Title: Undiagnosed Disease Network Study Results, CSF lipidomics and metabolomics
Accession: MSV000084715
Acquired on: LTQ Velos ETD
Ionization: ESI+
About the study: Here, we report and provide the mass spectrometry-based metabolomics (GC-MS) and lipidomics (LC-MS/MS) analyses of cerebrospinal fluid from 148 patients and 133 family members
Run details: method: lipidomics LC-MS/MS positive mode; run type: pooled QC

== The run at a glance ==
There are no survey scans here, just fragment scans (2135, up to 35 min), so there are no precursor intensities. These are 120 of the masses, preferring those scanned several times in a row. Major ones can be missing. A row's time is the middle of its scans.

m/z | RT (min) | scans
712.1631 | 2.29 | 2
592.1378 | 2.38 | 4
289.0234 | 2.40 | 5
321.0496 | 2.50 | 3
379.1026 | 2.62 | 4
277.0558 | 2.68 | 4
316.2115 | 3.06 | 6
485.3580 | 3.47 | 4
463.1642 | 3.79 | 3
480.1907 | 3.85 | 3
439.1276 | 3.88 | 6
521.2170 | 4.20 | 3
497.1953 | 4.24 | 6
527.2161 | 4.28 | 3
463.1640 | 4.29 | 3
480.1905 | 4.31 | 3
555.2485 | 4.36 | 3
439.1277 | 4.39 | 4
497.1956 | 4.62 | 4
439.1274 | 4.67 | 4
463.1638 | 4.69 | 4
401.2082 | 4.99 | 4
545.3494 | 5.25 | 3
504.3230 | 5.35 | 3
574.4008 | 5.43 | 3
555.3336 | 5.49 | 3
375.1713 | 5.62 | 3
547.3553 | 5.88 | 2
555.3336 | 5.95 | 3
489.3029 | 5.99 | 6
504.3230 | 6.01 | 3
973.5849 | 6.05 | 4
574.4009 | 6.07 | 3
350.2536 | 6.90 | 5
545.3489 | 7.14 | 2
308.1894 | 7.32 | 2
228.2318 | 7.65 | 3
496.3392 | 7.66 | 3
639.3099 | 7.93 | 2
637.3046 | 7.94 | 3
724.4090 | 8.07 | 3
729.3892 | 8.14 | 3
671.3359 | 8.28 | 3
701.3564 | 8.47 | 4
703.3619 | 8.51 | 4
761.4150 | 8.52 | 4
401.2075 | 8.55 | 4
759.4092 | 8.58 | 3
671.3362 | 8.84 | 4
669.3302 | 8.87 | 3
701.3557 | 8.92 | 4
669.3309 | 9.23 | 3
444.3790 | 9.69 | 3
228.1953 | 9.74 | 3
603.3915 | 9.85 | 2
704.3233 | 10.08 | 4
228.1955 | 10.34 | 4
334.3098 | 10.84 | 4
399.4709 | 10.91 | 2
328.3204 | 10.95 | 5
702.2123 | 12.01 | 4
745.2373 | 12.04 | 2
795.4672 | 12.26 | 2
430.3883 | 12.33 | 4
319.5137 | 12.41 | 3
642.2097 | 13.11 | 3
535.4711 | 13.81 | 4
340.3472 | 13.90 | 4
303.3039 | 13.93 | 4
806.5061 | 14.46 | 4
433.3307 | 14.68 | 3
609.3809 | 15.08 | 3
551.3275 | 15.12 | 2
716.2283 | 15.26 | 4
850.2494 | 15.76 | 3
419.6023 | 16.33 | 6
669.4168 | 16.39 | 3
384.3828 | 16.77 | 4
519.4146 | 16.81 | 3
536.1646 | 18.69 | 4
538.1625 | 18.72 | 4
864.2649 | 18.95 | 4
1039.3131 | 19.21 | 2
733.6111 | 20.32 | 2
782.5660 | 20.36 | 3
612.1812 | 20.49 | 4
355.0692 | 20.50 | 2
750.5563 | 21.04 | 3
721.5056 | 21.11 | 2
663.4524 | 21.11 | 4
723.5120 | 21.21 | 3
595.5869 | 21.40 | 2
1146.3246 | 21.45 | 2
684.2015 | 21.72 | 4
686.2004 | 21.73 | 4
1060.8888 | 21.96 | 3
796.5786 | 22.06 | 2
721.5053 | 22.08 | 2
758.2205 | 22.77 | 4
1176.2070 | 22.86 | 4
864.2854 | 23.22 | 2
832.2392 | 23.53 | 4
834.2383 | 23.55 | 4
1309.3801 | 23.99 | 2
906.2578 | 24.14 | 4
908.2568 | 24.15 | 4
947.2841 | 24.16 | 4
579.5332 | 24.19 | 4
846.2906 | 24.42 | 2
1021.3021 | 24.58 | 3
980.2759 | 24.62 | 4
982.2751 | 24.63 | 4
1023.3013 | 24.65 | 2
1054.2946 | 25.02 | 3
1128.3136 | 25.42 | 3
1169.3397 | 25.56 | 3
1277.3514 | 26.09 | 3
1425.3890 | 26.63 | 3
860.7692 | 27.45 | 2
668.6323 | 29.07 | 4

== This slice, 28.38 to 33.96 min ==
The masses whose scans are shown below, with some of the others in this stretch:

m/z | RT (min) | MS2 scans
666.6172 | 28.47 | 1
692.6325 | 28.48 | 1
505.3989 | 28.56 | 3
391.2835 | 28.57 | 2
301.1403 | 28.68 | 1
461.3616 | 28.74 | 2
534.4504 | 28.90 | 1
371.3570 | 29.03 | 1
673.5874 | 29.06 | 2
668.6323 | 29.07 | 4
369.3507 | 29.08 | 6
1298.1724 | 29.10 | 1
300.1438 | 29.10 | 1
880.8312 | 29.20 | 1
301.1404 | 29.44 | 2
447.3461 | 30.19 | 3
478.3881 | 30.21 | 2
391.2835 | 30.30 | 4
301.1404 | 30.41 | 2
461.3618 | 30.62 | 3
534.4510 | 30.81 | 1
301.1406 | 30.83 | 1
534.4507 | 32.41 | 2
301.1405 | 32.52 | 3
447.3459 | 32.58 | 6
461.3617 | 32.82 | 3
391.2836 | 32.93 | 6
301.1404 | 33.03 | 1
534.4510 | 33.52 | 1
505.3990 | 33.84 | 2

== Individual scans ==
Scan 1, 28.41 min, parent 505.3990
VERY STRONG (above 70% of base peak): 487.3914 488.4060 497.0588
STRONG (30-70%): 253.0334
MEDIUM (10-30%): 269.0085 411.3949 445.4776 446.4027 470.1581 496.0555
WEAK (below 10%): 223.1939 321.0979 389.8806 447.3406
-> Tentative composition C30H53N2O4+.

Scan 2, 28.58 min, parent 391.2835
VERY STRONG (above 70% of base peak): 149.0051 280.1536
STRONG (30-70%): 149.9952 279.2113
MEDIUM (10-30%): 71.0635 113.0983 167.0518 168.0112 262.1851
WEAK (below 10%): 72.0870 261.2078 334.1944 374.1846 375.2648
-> Tentative composition C24H39O4+. Much of the strong signal is not assigned to this ion.

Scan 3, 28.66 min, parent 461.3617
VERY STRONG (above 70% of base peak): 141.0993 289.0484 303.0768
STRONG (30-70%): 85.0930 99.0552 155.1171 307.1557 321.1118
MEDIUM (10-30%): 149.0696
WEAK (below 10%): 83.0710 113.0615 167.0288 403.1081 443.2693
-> Tentative composition C29H49O4+. A better scan would help confirm this. Much of the strong signal is not assigned to this ion.

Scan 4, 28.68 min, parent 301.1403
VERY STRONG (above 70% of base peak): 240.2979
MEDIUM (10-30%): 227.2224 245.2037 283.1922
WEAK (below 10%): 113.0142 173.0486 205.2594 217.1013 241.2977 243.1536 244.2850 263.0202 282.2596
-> Tentative composition C16H22NaO4+. A better scan would help confirm this.

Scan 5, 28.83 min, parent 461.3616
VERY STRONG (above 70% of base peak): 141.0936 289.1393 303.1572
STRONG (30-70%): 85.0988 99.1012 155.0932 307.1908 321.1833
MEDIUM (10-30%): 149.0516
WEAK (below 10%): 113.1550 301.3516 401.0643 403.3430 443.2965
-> Tentative composition C29H49O4+. This ion alone may not settle the call. Much of the strong signal is not assigned to this ion.

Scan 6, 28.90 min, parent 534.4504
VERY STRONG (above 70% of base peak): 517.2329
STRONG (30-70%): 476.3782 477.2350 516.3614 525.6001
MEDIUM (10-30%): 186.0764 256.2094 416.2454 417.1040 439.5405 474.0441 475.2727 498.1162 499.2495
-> Tentative composition C33H60NO4+. A better scan would help confirm this. Much of the strong signal is not assigned to this ion.

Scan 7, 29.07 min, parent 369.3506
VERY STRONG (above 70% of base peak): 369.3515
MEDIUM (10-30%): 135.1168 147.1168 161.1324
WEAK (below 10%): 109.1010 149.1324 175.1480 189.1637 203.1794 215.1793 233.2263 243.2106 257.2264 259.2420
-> The ion is C27H45+. Likely class: Steroids and steroid derivatives.
Peaks: 369.3515 C27H45+ precursor; 259.2420 C19H31+; 257.2264 C19H29+; 243.2106 C18H27+; 233.2263 C17H29+; 215.1793 C16H23+; 203.1794 C15H23+; 189.1637 C14H21+; 175.1480 C13H19+; 161.1324 C12H17+; 149.1324 C11H17+; 147.1168 C11H15+; 135.1168 C10H15+; 109.1010 C8H13+

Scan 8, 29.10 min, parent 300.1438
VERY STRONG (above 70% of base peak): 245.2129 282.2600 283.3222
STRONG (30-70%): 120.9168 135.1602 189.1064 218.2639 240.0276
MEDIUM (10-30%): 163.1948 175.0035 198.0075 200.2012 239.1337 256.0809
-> No confident formula. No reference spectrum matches.

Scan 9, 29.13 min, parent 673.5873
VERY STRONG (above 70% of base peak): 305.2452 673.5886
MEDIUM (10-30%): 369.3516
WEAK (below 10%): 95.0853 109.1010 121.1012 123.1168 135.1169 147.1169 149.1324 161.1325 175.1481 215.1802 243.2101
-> Likely formula C45H78O2 ([M+Na]+, ion C45H78NaO2+). Likely class: Steroids and steroid derivatives.
Peaks: 673.5886 C45H78NaO2+ precursor; 369.3516 C27H45+; 305.2452 C18H34NaO2+; 175.1481 C13H19+; 161.1325 C12H17+; 149.1324 C11H17+; 147.1169 C11H15+; 135.1169 C10H15+

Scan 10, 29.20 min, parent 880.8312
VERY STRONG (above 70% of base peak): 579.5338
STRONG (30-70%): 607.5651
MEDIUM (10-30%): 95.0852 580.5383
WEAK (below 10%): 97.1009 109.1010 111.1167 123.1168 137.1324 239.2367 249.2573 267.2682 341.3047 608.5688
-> Lipid: TG 52:0 (C55H106O6, [M+NH4]+).
Peaks: 607.5651 C39H75O4+; 579.5338 C37H71O4+; 267.2682 C18H35O+; 239.2367 C16H31O+; 123.1168 C9H15+; 109.1010 C8H13+; 97.1009 C7H13+; 95.0852 C7H11+

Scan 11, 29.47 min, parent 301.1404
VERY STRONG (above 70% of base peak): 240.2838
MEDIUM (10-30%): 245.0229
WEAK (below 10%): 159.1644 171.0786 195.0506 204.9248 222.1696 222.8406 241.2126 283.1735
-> The ion is C16H22NaO4+. This ion alone may not settle the call.

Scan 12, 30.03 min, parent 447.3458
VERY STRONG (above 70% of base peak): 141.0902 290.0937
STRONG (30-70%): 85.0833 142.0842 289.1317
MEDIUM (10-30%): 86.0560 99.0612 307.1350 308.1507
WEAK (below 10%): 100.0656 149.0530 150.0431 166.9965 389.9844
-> Tentative composition C28H47O4+. Much of the strong signal is not assigned to this ion.

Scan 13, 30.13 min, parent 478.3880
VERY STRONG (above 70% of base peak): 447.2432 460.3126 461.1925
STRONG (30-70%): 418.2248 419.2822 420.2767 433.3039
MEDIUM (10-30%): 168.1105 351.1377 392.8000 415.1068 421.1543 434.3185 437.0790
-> Tentative composition C29H52NO4+. Much of the strong signal is not assigned to this ion.

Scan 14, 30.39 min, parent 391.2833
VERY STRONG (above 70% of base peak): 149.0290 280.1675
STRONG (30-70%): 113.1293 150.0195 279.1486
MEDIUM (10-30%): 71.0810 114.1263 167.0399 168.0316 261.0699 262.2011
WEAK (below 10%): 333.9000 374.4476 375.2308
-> Likely formula C24H38O4 ([M+H]+, ion C24H39O4+). Much of the strong signal is not assigned to this ion.

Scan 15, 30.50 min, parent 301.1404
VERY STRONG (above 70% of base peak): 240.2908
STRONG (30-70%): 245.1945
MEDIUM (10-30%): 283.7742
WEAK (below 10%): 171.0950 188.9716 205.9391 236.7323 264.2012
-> The ion is C16H22NaO4+. This ion alone may not settle the call.

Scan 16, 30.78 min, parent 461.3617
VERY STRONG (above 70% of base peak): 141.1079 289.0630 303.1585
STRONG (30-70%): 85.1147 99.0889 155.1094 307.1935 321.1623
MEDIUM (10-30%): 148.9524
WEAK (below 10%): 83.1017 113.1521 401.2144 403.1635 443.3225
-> Tentative composition C29H49O4+. This ion alone may not settle the call. Much of the strong signal is not assigned to this ion.

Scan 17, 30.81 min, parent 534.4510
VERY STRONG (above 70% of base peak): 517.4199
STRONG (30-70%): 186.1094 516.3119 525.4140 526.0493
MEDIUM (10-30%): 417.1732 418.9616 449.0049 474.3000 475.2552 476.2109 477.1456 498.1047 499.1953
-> Tentative composition C33H60NO4+. A better scan would help confirm this. Much of the strong signal is not assigned to this ion.

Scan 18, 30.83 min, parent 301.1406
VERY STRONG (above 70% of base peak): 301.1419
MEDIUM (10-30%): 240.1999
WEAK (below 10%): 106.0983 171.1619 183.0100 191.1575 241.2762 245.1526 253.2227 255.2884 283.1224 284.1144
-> The ion is C16H22NaO4+. This ion alone may not settle the call.

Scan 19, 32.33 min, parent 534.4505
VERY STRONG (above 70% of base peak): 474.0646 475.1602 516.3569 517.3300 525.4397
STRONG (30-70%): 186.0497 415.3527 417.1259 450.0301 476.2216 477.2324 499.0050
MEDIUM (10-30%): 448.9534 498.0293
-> Tentative composition C33H60NO4+. A better scan would help confirm this. Much of the strong signal is not assigned to this ion.

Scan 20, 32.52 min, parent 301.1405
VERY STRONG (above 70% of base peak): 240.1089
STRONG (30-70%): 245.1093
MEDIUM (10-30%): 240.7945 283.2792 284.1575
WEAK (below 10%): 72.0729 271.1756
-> Tentative composition C16H22NaO4+. A better scan would help confirm this.

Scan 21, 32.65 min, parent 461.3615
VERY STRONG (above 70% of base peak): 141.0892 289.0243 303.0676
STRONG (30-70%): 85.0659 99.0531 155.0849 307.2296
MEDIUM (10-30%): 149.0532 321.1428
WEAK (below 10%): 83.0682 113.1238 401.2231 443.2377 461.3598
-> Tentative composition C29H49O4+. This ion alone may not settle the call. Much of the strong signal is not assigned to this ion.

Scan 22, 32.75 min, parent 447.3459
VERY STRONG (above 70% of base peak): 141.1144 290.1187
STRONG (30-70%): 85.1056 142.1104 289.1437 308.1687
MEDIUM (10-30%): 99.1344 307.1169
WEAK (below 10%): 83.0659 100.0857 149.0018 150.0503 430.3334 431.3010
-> Tentative composition C28H47O4+. A better scan would help confirm this. Much of the strong signal is not assigned to this ion.

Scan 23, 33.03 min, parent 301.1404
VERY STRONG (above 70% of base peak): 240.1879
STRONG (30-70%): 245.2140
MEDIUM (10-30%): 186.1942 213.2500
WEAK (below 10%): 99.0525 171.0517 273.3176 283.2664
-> Tentative composition C16H22NaO4+. A better scan would help confirm this.

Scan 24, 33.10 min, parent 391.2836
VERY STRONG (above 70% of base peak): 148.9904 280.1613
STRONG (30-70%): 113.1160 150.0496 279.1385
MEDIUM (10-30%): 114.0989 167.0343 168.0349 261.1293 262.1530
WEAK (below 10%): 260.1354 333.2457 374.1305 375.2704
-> Tentative composition C24H39O4+. Much of the strong signal is not assigned to this ion.

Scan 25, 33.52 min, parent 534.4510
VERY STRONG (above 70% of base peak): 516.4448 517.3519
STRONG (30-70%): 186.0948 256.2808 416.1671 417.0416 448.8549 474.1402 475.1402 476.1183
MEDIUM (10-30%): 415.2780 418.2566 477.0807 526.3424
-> Tentative composition C33H60NO4+. A better scan would help confirm this. Much of the strong signal is not assigned to this ion.

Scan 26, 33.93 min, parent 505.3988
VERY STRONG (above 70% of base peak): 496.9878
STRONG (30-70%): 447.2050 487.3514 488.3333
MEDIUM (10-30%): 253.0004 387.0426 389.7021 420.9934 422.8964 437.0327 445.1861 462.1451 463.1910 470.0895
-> Tentative composition C30H53N2O4+. A better scan would help confirm this. Much of the strong signal is not assigned to this ion.

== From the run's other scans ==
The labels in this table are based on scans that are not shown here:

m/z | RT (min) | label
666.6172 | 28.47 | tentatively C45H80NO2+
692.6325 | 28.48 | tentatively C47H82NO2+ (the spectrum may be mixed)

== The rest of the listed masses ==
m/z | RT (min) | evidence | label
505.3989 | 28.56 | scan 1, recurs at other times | tentatively C30H53N2O4+ (perhaps background, or a peak's tail)
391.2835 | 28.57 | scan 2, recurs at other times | tentatively C24H39O4+ (the spectrum may be mixed) (perhaps background, or a peak's tail)
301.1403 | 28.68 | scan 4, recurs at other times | tentatively C16H22NaO4+ (perhaps background, or a peak's tail)
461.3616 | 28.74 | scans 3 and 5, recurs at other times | tentatively C29H49O4+ (the spectrum may be mixed) (perhaps background, or a peak's tail)
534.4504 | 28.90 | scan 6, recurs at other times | tentatively C33H60NO4+ (the spectrum may be mixed) (perhaps background, or a peak's tail)
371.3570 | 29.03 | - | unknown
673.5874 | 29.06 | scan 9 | probably C45H78O2 [M+Na]+
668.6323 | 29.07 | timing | probably [M+NH4]+ of the molecule that gives 673.5874 (C45H78O2)
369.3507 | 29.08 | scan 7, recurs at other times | C27H45+ (perhaps background, or a peak's tail)
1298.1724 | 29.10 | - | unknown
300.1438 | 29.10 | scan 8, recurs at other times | unknown (perhaps background, or a peak's tail)
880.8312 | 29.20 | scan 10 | TG 52:0, C55H106O6 [M+NH4]+
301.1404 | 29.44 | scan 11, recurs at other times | probably C16H22NaO4+ (perhaps background, or a peak's tail)
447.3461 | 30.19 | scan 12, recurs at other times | tentatively C28H47O4+ (the spectrum may be mixed) (perhaps background, or a peak's tail)
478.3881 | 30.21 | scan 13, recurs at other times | tentatively C29H52NO4+ (the spectrum may be mixed) (perhaps background, or a peak's tail)
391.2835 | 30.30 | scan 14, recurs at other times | probably C24H38O4 [M+H]+ (the spectrum may be mixed) (perhaps background, or a peak's tail)
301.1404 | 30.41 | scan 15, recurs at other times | probably C16H22NaO4+ (perhaps background, or a peak's tail)
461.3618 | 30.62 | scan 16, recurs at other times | tentatively C29H49O4+ (the spectrum may be mixed) (perhaps background, or a peak's tail)
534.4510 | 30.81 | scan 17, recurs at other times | tentatively C33H60NO4+ (the spectrum may be mixed) (perhaps background, or a peak's tail)
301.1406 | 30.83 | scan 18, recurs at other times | probably C16H22NaO4+ (perhaps background, or a peak's tail)
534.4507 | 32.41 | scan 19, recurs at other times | tentatively C33H60NO4+ (the spectrum may be mixed) (perhaps background, or a peak's tail)
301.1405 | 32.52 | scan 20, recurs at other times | tentatively C16H22NaO4+ (perhaps background, or a peak's tail)
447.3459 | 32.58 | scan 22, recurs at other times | tentatively C28H47O4+ (the spectrum may be mixed) (perhaps background, or a peak's tail)
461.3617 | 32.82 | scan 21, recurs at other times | tentatively C29H49O4+ (the spectrum may be mixed) (perhaps background, or a peak's tail)
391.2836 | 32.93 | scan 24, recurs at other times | tentatively C24H39O4+ (the spectrum may be mixed) (perhaps background, or a peak's tail)
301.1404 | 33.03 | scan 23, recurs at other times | tentatively C16H22NaO4+ (perhaps background, or a peak's tail)
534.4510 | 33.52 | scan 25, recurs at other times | tentatively C33H60NO4+ (the spectrum may be mixed) (perhaps background, or a peak's tail)
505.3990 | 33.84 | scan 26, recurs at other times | tentatively C30H53N2O4+ (the spectrum may be mixed) (perhaps background, or a peak's tail)

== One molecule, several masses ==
- At 29.06 min, 2 masses probably come from one molecule, C45H78O2: 673.5874 [M+Na]+ and 668.6323 [M+NH4]+.